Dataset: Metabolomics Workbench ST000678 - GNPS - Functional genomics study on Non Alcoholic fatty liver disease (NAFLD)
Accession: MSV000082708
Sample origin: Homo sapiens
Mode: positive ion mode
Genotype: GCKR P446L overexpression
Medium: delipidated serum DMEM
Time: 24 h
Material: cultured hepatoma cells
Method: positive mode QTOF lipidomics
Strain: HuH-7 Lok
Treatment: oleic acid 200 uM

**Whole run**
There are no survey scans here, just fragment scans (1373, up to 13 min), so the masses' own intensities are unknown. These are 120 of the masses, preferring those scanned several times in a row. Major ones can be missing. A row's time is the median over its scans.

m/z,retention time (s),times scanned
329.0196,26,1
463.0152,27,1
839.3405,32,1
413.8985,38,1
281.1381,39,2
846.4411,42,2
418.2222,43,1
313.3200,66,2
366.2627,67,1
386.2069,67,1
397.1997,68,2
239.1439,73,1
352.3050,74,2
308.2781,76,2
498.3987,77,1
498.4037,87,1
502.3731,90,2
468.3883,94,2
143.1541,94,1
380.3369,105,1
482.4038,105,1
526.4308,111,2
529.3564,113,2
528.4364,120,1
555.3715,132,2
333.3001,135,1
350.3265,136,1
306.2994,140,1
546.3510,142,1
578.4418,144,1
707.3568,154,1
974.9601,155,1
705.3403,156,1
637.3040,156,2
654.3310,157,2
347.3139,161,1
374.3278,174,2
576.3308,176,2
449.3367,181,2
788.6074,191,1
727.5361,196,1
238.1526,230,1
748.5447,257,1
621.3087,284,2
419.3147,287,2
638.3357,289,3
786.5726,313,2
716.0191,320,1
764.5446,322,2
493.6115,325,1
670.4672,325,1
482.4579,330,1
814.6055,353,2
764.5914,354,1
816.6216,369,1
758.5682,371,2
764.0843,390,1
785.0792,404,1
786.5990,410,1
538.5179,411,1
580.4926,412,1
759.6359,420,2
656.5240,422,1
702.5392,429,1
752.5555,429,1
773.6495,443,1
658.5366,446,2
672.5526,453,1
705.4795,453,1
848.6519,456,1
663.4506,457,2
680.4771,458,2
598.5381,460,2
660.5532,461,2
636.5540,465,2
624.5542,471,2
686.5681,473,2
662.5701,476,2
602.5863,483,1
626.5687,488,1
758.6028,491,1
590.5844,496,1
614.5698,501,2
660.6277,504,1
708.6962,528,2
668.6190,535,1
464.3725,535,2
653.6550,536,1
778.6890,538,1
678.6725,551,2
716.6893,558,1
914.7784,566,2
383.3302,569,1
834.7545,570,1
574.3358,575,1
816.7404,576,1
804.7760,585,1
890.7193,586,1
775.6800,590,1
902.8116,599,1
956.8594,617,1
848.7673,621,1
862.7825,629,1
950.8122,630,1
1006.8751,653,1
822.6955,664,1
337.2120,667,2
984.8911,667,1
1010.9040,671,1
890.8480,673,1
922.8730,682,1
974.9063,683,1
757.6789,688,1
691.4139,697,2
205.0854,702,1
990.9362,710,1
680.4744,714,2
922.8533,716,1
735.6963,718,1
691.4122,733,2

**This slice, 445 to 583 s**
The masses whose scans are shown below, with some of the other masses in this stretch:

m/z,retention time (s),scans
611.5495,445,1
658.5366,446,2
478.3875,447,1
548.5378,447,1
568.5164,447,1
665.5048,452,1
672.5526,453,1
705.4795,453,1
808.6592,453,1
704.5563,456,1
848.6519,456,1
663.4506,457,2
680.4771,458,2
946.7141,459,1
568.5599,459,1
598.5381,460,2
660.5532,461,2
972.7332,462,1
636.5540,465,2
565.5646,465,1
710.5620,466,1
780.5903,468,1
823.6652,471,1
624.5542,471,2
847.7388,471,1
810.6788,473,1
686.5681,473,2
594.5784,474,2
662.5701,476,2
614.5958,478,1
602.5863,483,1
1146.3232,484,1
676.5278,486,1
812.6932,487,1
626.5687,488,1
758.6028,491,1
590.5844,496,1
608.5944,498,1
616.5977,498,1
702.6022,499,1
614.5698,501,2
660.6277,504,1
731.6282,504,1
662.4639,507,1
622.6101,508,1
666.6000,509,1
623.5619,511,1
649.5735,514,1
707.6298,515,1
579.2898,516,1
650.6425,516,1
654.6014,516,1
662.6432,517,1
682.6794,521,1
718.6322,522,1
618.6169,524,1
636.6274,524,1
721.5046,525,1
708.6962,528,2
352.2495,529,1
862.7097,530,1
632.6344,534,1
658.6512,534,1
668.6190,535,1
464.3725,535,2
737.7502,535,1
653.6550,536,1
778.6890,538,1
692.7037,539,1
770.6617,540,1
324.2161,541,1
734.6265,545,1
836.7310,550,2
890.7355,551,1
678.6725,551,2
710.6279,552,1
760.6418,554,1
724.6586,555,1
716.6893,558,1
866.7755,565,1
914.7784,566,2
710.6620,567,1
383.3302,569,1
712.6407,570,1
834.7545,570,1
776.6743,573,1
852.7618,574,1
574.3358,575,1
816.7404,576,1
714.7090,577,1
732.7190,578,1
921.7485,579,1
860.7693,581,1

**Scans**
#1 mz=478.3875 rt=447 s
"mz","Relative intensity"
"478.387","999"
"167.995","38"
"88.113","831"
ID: Ion formula C29H52NO4+; adduct and structure open. A better scan would help confirm this. (p = 0.95).
Assigned peaks: m/z 88.113 C5H14N+; m/z 478.387 C29H52NO4+ precursor

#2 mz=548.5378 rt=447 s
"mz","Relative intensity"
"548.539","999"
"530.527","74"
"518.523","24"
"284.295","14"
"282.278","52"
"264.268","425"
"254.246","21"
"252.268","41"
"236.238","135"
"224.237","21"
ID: Lipid: Cer 36:1;O2 (C36H71NO3, [M+H-H2O]+).
Assigned peaks: m/z 224.237 C15H30N+; m/z 236.238 C16H30N+; m/z 252.268 C17H34N+; m/z 254.246 C16H32NO+; m/z 264.268 C18H34N+; m/z 282.278 C18H36NO+; m/z 530.527 C36H68NO+ (loss of H2O); m/z 548.539 C36H70NO2+ precursor

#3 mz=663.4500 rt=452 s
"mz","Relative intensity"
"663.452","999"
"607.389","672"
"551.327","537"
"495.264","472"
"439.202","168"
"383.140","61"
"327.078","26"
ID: Putatively Tris(2,4-di-tert-butylphenyl)phosphate (C42H63O4P, [M+H]+): CC(C)(C)c1ccc(OP(=O)(Oc2ccc(C(C)(C)C)cc2C(C)(C)C)Oc2ccc(C(C)(C)C)cc2C(C)(C)C)c(C(C)(C)C)c1. Belongs to Organic acids and derivatives / Organic phosphoric acids and derivatives.
Assigned peaks: m/z 383.140 C22H24O4P+; m/z 439.202 C26H32O4P+; m/z 495.264 C30H40O4P+; m/z 551.327 C34H48O4P+; m/z 607.389 C38H56O4P+ (loss of C4H8); m/z 663.452 C42H64O4P+ precursor

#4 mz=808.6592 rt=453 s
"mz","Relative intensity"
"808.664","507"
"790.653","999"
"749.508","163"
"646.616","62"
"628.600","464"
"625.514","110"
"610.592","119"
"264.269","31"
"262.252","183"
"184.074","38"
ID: C48H90NO8+; most likely C48H89NO8 as [M+H]+. No structure assigned. (p = 0.97). Class: Sphingolipids.
Assigned peaks: m/z 262.252 C18H32N+; m/z 610.592 C42H76NO+; m/z 628.600 C42H78NO2+; m/z 646.616 C42H80NO3+; m/z 790.653 C48H88NO7+ (loss of H2O); m/z 808.664 C48H90NO8+ precursor

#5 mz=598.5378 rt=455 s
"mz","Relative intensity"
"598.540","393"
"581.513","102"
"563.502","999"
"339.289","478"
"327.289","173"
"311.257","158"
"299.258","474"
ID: diacylglycerol; DG 33:1; C36H68O5; [M+NH4]+. Only the total of carbons and double bonds is known.
Assigned peaks: m/z 299.258 C18H35O3+; m/z 311.257 C19H35O3+; m/z 327.289 C20H39O3+; m/z 339.289 C21H39O3+; m/z 563.502 C36H67O4+ (loss of H2O + NH3); m/z 581.513 C36H69O5+ (loss of NH3); m/z 598.540 C36H72NO5+ precursor

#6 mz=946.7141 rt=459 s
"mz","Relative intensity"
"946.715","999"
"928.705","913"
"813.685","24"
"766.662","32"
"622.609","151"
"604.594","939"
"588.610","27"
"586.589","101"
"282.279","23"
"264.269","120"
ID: Ion formula C52H100NO13+; adduct and structure open. (p = 1.00). Class: Sphingolipids.
Assigned peaks: m/z 264.269 C18H34N+; m/z 586.589 C40H76NO+; m/z 928.705 C52H98NO12+ (loss of H2O); m/z 946.715 C52H100NO13+ precursor

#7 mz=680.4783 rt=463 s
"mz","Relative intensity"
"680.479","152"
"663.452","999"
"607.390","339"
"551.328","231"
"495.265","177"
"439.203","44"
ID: Elutes with scan 3, and together they fit one molecule, C42H63O4P, as [M+H]+ there and [M+NH4]+ here. Tentatively Tris(2,4-di-tert-butylphenyl)phosphate, CC(C)(C)c1ccc(OP(=O)(Oc2ccc(C(C)(C)C)cc2C(C)(C)C)Oc2ccc(C(C)(C)C)cc2C(C)(C)C)c(C(C)(C)C)c1 (C42H63O4P, [M+NH4]+). (p = 0.59). Class: Organic phosphoric acids and derivatives.
Assigned peaks: m/z 439.203 C26H32O4P+; m/z 495.265 C30H40O4P+; m/z 551.328 C34H48O4P+; m/z 607.390 C38H56O4P+ (loss of C4H11N); m/z 663.452 C42H64O4P+ (loss of NH3); m/z 680.479 C42H67NO4P+ precursor
Structure candidates for C42H63O4P [M+NH4]+, most likely first: Tris(2,4-di-tert-butylphenyl)phosphate, CC(C)(C)c1ccc(OP(=O)(Oc2ccc(C(C)(C)C)cc2C(C)(C)C)Oc2ccc(C(C)(C)C)cc2C(C)(C)C)c(C(C)(C)C)c1: 59%; tris(3,5-ditert-butylphenyl) phosphate, CC(C)(C)c1cc(OP(=O)(Oc2cc(C(C)(C)C)cc(C(C)(C)C)c2)Oc2cc(C(C)(C)C)cc(C(C)(C)C)c2)cc(C(C)(C)C)c1: 4%; something else: 37%

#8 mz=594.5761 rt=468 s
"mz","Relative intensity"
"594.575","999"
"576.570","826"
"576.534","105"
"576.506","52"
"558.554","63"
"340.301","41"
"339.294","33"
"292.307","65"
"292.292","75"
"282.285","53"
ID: Likely inorganic or metal-containing ion. (p = 0.80)

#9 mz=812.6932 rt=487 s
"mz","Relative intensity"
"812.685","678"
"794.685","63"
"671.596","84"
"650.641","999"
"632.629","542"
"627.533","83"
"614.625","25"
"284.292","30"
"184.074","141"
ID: C48H94NO8+; most likely C48H93NO8 as [M+H]+. No structure assigned. (p = 0.98). Class: Sphingolipids.
Assigned peaks: m/z 650.641 C42H84NO3+; m/z 794.685 C48H92NO7+ (loss of H2O)

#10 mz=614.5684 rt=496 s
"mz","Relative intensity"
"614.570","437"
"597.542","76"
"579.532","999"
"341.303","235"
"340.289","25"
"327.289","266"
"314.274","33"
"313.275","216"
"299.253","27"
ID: DG 34:0, C37H72O5, [M+NH4]+; diacylglycerol by its class-specific fragments.
Assigned peaks: m/z 313.275 C19H37O3+; m/z 327.289 C20H39O3+; m/z 341.303 C21H41O3+; m/z 579.532 C37H71O4+ (loss of H2O + NH3); m/z 597.542 C37H73O5+ (loss of NH3); m/z 614.570 C37H76NO5+ precursor

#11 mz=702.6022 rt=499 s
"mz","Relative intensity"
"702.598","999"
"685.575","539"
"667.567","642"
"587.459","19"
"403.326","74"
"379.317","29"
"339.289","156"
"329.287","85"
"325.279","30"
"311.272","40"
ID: Ion formula probably C44H80NO5+.
Assigned peaks: m/z 311.272 C23H35+; m/z 339.289 C21H39O3+; m/z 667.567 C44H75O4+ (loss of H2O + NH3); m/z 685.575 C44H77O5+ (loss of NH3); m/z 702.598 C44H80NO5+ precursor

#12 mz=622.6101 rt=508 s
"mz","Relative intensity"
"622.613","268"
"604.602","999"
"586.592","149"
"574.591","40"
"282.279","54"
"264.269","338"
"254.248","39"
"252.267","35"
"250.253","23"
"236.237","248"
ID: Fragments are those of a ceramide. Mass fits Cer 40:1;O2, C40H79NO3, as [M+H]+.
Assigned peaks: m/z 236.237 C16H30N+; m/z 264.269 C18H34N+; m/z 282.279 C18H36NO+; m/z 586.592 C40H76NO+ (loss of 2 H2O); m/z 604.602 C40H78NO2+ (loss of H2O); m/z 622.613 C40H80NO3+ precursor

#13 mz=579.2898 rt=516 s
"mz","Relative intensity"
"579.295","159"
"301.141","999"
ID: Ion formula probably C32H44NaO8+. (p = 0.87).
Assigned peaks: m/z 301.141 C16H22NaO4+; m/z 579.295 C32H44NaO8+ precursor

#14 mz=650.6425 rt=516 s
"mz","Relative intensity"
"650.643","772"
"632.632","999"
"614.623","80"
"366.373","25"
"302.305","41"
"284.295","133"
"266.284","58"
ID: Ion formula C42H84NO3+; adduct and structure open. (p = 1.00). Class: Sphingolipids.
Assigned peaks: m/z 266.284 C18H36N+; m/z 284.295 C18H38NO+; m/z 302.305 C18H40NO2+; m/z 614.623 C42H80NO+ (loss of 2 H2O); m/z 632.632 C42H82NO2+ (loss of H2O); m/z 650.643 C42H84NO3+ precursor

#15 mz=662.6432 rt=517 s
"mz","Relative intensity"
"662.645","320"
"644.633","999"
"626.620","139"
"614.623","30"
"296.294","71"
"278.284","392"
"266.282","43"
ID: Ion formula C43H84NO3+; adduct and structure open. (p = 1.00). Class: Sphingolipids.
Assigned peaks: m/z 278.284 C19H36N+; m/z 296.294 C19H38NO+; m/z 626.620 C43H80NO+ (loss of 2 H2O); m/z 644.633 C43H82NO2+ (loss of H2O); m/z 662.645 C43H84NO3+ precursor

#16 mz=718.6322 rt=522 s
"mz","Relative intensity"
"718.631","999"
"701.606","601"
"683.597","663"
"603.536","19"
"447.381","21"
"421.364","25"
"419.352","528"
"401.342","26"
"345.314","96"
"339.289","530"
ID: diacylglycerol; DG 18:1_24:3; C45H80O5; [M+NH4]+.
Assigned peaks: m/z 339.289 C21H39O3+; m/z 345.314 C24H41O+; m/z 419.352 C27H47O3+; m/z 683.597 C45H79O4+ (loss of H2O + NH3); m/z 701.606 C45H81O5+ (loss of NH3); m/z 718.631 C45H84NO5+ precursor

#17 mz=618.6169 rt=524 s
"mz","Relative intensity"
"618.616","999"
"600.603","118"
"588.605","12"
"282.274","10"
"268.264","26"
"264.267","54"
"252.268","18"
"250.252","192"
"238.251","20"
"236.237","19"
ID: C41H80NO2+; most likely C41H81NO3 as [M+H-H2O]+. No structure assigned. (p = 0.99). Class: Sphingolipids.
Assigned peaks: m/z 236.237 C16H30N+; m/z 250.252 C17H32N+; m/z 252.268 C17H34N+; m/z 264.267 C18H34N+; m/z 268.264 C17H34NO+; m/z 588.605 C40H78NO+ (loss of CH2O); m/z 618.616 C41H80NO2+ precursor

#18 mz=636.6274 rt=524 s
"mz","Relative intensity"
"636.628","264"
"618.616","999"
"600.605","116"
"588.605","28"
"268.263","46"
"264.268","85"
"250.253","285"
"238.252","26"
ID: Comes out with scan 17, and together they fit one molecule, C41H81NO3, as [M+H-H2O]+ there and [M+H]+ here. Tentatively the lipid Cer 41:1;O2 (C41H81NO3, [M+H]+). (p = 0.54).
Assigned peaks: m/z 250.253 C17H32N+; m/z 264.268 C18H34N+; m/z 268.263 C17H34NO+; m/z 600.605 C41H78NO+ (loss of 2 H2O); m/z 618.616 C41H80NO2+ (loss of H2O); m/z 636.628 C41H82NO3+ precursor

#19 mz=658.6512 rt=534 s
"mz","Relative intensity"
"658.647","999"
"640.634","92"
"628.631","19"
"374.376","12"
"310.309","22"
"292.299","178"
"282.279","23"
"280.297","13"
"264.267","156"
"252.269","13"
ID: Lipid: Cer 44:2;O2 (C44H85NO3, [M+H-H2O]+). Only the total of carbons and double bonds is known.
Assigned peaks: m/z 252.269 C17H34N+; m/z 264.267 C18H34N+; m/z 282.279 C18H36NO+; m/z 292.299 C20H38N+; m/z 310.309 C20H40NO+; m/z 374.376 C26H48N+; m/z 658.647 C44H84NO2+ precursor

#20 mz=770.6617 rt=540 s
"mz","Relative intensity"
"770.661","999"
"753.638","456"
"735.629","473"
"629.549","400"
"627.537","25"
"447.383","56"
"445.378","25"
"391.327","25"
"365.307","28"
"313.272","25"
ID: C49H88NO5+; most likely C49H84O5 as [M+NH4]+. No structure assigned. (p = 0.89).
Assigned peaks: m/z 447.383 C29H51O3+; m/z 627.537 C41H71O4+; m/z 629.549 C41H73O4+; m/z 735.629 C49H83O4+ (loss of H2O + NH3); m/z 753.638 C49H85O5+ (loss of NH3); m/z 770.661 C49H88NO5+ precursor

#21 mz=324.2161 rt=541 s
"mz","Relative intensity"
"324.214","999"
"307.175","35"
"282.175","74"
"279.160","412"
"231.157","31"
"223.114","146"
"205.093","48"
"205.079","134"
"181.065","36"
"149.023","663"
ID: Precursor loses C2H7N to 279.160. Tentative formulas, best first: C18H30NO4+, score 0.46. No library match.

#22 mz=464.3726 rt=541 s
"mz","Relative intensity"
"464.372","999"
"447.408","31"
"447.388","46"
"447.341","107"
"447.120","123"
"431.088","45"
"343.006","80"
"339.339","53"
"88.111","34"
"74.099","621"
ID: Ion formula probably C28H50NO4+. A better scan would help confirm this.

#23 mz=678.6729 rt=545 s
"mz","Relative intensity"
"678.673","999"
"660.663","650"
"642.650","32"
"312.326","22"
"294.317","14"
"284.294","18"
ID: Tentatively the lipid Cer 44:1;O2 (C44H87NO3, [M+H]+). (p = 0.59).
Assigned peaks: m/z 660.663 C44H86NO2+ (loss of H2O); m/z 678.673 C44H88NO3+ precursor

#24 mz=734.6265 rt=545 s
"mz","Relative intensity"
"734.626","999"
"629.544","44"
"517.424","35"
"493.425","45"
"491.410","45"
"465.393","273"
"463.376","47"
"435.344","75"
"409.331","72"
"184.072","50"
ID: Ion formula probably C45H84NO6+.
Assigned peaks: m/z 409.331 C25H45O4+; m/z 463.376 C29H51O4+; m/z 465.393 C29H53O4+; m/z 491.410 C31H55O4+; m/z 493.425 C31H57O4+; m/z 517.424 C33H57O4+; m/z 734.626 C45H84NO6+ precursor

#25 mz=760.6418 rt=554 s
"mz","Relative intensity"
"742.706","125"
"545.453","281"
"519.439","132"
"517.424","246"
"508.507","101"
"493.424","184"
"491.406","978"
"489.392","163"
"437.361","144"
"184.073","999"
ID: [M+NH4]+ of TG 44:4, C47H82O6 (rule-based lipid annotation).
Assigned peaks: m/z 437.361 C27H49O4+; m/z 489.392 C31H53O4+; m/z 493.424 C31H57O4+; m/z 508.507 C33H66NO2+; m/z 517.424 C33H57O4+; m/z 519.439 C33H59O4+; m/z 545.453 C35H61O4+

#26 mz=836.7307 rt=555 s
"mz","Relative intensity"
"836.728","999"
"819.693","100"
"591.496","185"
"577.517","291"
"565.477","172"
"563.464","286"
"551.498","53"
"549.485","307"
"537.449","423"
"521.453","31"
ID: Ion formula C51H98NO7+; adduct and structure open. (p = 0.99). Class: Glycerolipids.
Assigned peaks: m/z 521.453 C33H61O4+; m/z 537.449 C33H61O5+; m/z 549.485 C35H65O4+; m/z 563.464 C35H63O5+; m/z 577.517 C37H69O4+; m/z 591.496 C37H67O5+; m/z 836.728 C51H98NO7+ precursor

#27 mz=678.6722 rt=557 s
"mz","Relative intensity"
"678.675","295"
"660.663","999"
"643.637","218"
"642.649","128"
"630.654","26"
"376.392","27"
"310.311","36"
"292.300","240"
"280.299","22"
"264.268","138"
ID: Ion formula C44H88NO3+; adduct and structure open. (p = 1.00). Class: Sphingolipids.
Assigned peaks: m/z 264.268 C18H34N+; m/z 292.300 C20H38N+; m/z 643.637 C44H83O2+ (loss of H2O + NH3); m/z 660.663 C44H86NO2+ (loss of H2O); m/z 678.675 C44H88NO3+ precursor

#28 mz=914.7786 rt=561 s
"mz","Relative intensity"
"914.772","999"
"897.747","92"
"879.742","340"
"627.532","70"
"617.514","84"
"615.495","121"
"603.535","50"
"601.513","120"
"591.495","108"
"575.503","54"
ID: Precursor loses H2O + NH3 to 879.742. No formula scored well. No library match.

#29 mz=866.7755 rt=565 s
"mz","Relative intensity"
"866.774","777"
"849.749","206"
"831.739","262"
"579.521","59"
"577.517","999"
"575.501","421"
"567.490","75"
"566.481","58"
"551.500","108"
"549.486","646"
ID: C53H100O7, [M+NH4]+: TG 50:1;O or an isomer (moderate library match). (triacylglycerol).
Assigned peaks: m/z 549.486 C35H65O4+; m/z 551.500 C35H67O4+; m/z 577.517 C37H69O4+; m/z 831.739 C53H99O6+ (loss of H2O + NH3); m/z 866.774 C53H104NO7+ precursor

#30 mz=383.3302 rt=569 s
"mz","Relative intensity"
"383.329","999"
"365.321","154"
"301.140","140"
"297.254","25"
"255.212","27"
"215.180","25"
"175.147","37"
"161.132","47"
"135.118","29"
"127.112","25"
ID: Ion formula C27H43O+; adduct and structure open. (p = 0.99). Class: Steroids and steroid derivatives.
Assigned peaks: m/z 127.112 C8H15O+; m/z 161.132 C12H17+; m/z 175.147 C13H19+; m/z 215.180 C16H23+; m/z 255.212 C19H27+; m/z 365.321 C27H41+ (loss of H2O); m/z 383.329 C27H43O+ precursor
Structure candidates, most likely first: 7-dehydrodesmosterol, CC(C)=CCCC(C)C1CCC2C3=CC=C4CC(O)CCC4(C)C3CCC21C as [M+H]+: 27%; 24-oxocholesterol (LMST01010133), CC(C)C(=O)CCC(C)C1CCC2C3CC=C4CC(O)CCC4(C)C3CCC12C as [M+H-H2O]+: 12%; CC(C=CC1CC1C)C1CCC2C3CC=C4CC(O)CCC4(C)C3CCC12C as [M+H]+: 3%; cholest-5-en-23-yn-3beta-ol, CC(C)C#CCC(C)C1CCC2C3CC=C4CC(O)CCC4(C)C3CCC12C as [M+H]+: 3%; something else: 55%

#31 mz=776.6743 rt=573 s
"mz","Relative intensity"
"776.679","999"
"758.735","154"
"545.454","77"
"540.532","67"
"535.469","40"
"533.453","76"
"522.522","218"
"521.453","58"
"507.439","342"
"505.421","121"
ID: Ion formula C48H90NO6+; adduct and structure open. (p = 0.99). Class: Glycerolipids.
Assigned peaks: m/z 507.439 C32H59O4+; m/z 521.453 C33H61O4+; m/z 522.522 C34H68NO2+; m/z 533.453 C34H61O4+; m/z 535.469 C34H63O4+; m/z 540.532 C34H70NO3+; m/z 545.454 C35H61O4+; m/z 776.679 C48H90NO6+ precursor

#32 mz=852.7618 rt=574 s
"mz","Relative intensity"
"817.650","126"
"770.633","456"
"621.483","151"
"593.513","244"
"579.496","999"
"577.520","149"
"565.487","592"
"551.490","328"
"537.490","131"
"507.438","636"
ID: Ion formula C52H102NO7+; adduct and structure open. (p = 0.90). Class: Glycerolipids.
Assigned peaks: m/z 507.438 C32H59O4+; m/z 537.490 C34H65O4+; m/z 577.520 C37H69O4+; m/z 579.496 C36H67O5+; m/z 593.513 C37H69O5+

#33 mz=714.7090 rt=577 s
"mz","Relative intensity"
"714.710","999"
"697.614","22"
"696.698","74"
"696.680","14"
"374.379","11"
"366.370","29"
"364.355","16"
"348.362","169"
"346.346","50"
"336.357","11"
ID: Tentatively the lipid Cer 48:2;O2 (C48H93NO3, [M+H-H2O]+). (p = 0.52).
Assigned peaks: m/z 346.346 C24H44N+; m/z 348.362 C24H46N+; m/z 374.379 C26H48N+; m/z 696.698 C48H90NO+ (loss of H2O); m/z 714.710 C48H92NO2+ precursor

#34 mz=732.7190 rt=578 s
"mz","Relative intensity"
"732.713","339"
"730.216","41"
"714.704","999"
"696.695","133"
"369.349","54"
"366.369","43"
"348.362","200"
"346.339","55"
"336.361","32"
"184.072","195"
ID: Comes out with scan 33, and together they fit one molecule, C48H93NO3, as [M+H-H2O]+ there and [M+H]+ here. The ion is then C48H94NO3+.

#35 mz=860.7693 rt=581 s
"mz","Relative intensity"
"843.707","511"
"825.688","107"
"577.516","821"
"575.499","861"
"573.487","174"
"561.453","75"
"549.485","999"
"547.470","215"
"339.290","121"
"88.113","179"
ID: Ion formula C54H102NO6+; adduct and structure open. (p = 0.99). Class: Glycerolipids.
Assigned peaks: m/z 339.290 C21H39O3+; m/z 547.470 C35H63O4+; m/z 549.485 C35H65O4+; m/z 561.453 C35H61O5+; m/z 573.487 C37H65O4+; m/z 577.516 C37H69O4+

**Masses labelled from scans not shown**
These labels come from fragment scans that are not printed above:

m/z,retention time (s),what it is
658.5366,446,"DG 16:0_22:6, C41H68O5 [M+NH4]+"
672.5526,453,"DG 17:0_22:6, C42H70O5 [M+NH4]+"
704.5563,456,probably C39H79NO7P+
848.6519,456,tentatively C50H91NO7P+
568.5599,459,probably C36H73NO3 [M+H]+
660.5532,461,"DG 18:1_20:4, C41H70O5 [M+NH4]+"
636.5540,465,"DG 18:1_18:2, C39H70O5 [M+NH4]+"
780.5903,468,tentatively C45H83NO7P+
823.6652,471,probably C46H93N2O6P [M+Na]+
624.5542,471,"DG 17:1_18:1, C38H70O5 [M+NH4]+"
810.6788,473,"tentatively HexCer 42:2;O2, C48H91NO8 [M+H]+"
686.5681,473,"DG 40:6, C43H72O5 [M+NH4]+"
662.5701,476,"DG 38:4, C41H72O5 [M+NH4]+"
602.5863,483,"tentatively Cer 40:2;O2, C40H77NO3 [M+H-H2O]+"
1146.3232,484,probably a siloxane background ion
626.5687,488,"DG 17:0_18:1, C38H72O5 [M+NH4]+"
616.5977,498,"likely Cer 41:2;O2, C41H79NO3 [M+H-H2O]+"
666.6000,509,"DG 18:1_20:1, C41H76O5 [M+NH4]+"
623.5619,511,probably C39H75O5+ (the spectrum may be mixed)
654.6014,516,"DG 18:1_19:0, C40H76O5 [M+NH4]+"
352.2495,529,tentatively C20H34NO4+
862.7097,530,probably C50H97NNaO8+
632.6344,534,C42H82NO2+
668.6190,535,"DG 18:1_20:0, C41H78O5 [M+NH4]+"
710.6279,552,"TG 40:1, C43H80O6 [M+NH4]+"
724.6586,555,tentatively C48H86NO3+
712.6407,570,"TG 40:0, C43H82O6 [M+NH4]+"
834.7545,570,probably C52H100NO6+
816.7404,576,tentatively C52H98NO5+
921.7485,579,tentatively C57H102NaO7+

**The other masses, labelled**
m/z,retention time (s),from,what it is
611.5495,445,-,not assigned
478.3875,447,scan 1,probably C29H52NO4+
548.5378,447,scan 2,"Cer 36:1;O2, C36H71NO3 [M+H-H2O]+"
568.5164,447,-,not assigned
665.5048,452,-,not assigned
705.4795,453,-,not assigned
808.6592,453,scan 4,probably C48H89NO8 [M+H]+
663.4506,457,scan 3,"putatively Tris(2,4-di-tert-butylphenyl)phosphate, C42H63O4P [M+H]+, usually a lab contaminant"
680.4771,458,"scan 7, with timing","probably [M+NH4]+ of the molecule that gives 663.4506 (putatively Tris(2,4-di-tert-butylphenyl)phosphate), usually a lab contaminant"
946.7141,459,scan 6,C52H100NO13+
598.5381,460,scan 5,"DG 33:1, C36H68O5 [M+NH4]+"
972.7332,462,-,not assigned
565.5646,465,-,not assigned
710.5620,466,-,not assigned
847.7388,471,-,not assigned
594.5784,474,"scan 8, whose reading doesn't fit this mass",not assigned
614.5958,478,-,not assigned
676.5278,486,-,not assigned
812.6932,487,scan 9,probably C48H93NO8 [M+H]+
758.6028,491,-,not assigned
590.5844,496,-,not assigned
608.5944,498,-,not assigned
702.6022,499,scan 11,tentatively C44H80NO5+
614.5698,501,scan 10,"DG 34:0, C37H72O5 [M+NH4]+"
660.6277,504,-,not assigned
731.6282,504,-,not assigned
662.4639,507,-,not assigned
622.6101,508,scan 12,"Cer 40:1;O2, C40H79NO3 [M+H]+"
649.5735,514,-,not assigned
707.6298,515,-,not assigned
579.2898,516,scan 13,tentatively C32H44NaO8+
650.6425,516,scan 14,C42H84NO3+
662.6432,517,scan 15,C43H84NO3+
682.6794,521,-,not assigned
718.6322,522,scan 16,"DG 18:1_24:3, C45H80O5 [M+NH4]+"
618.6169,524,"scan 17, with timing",probably [M+H-H2O]+ of the molecule that gives 636.6274 (tentatively Cer 41:1;O2)
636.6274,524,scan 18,"tentatively Cer 41:1;O2, C41H81NO3 [M+H]+"
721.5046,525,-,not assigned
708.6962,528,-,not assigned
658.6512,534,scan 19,"Cer 44:2;O2, C44H85NO3 [M+H-H2O]+"
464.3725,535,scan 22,tentatively C28H50NO4+
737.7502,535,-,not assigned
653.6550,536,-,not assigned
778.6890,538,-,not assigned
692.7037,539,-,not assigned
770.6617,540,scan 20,probably C49H84O5 [M+NH4]+
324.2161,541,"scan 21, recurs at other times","not assigned (perhaps background, or a peak's tail)"
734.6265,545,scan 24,tentatively C45H84NO6+
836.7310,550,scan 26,C51H98NO7+
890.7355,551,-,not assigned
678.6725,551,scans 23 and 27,"tentatively Cer 44:1;O2, C44H87NO3 [M+H]+"
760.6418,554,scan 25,"TG 44:4, C47H82O6 [M+NH4]+"
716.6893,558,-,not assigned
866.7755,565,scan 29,"tentatively TG 50:1;O or an isomer, C53H100O7 [M+NH4]+"
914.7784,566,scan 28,not assigned
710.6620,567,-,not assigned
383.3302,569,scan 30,C27H43O+
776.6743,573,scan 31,C48H90NO6+
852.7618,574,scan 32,C52H102NO7+
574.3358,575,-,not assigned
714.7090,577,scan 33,"tentatively Cer 48:2;O2, C48H93NO3 [M+H-H2O]+"
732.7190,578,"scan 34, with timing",probably [M+H]+ of the molecule that gives 714.7090 (tentatively Cer 48:2;O2)
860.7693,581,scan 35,C54H102NO6+

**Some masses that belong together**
- At 457 s, 2 masses probably come from one molecule, putatively Tris(2,4-di-tert-butylphenyl)phosphate (C42H63O4P), usually a lab contaminant: 663.4506 [M+H]+ and 680.4771 [M+NH4]+.
- At 524 s, 2 masses probably come from one molecule, tentatively Cer 41:1;O2 (C41H81NO3): 636.6274 [M+H]+ and 618.6169 [M+H-H2O]+.
- At 577 s, 2 masses probably come from one molecule, tentatively Cer 48:2;O2 (C48H93NO3): 714.7090 [M+H-H2O]+ and 732.7190 [M+H]+.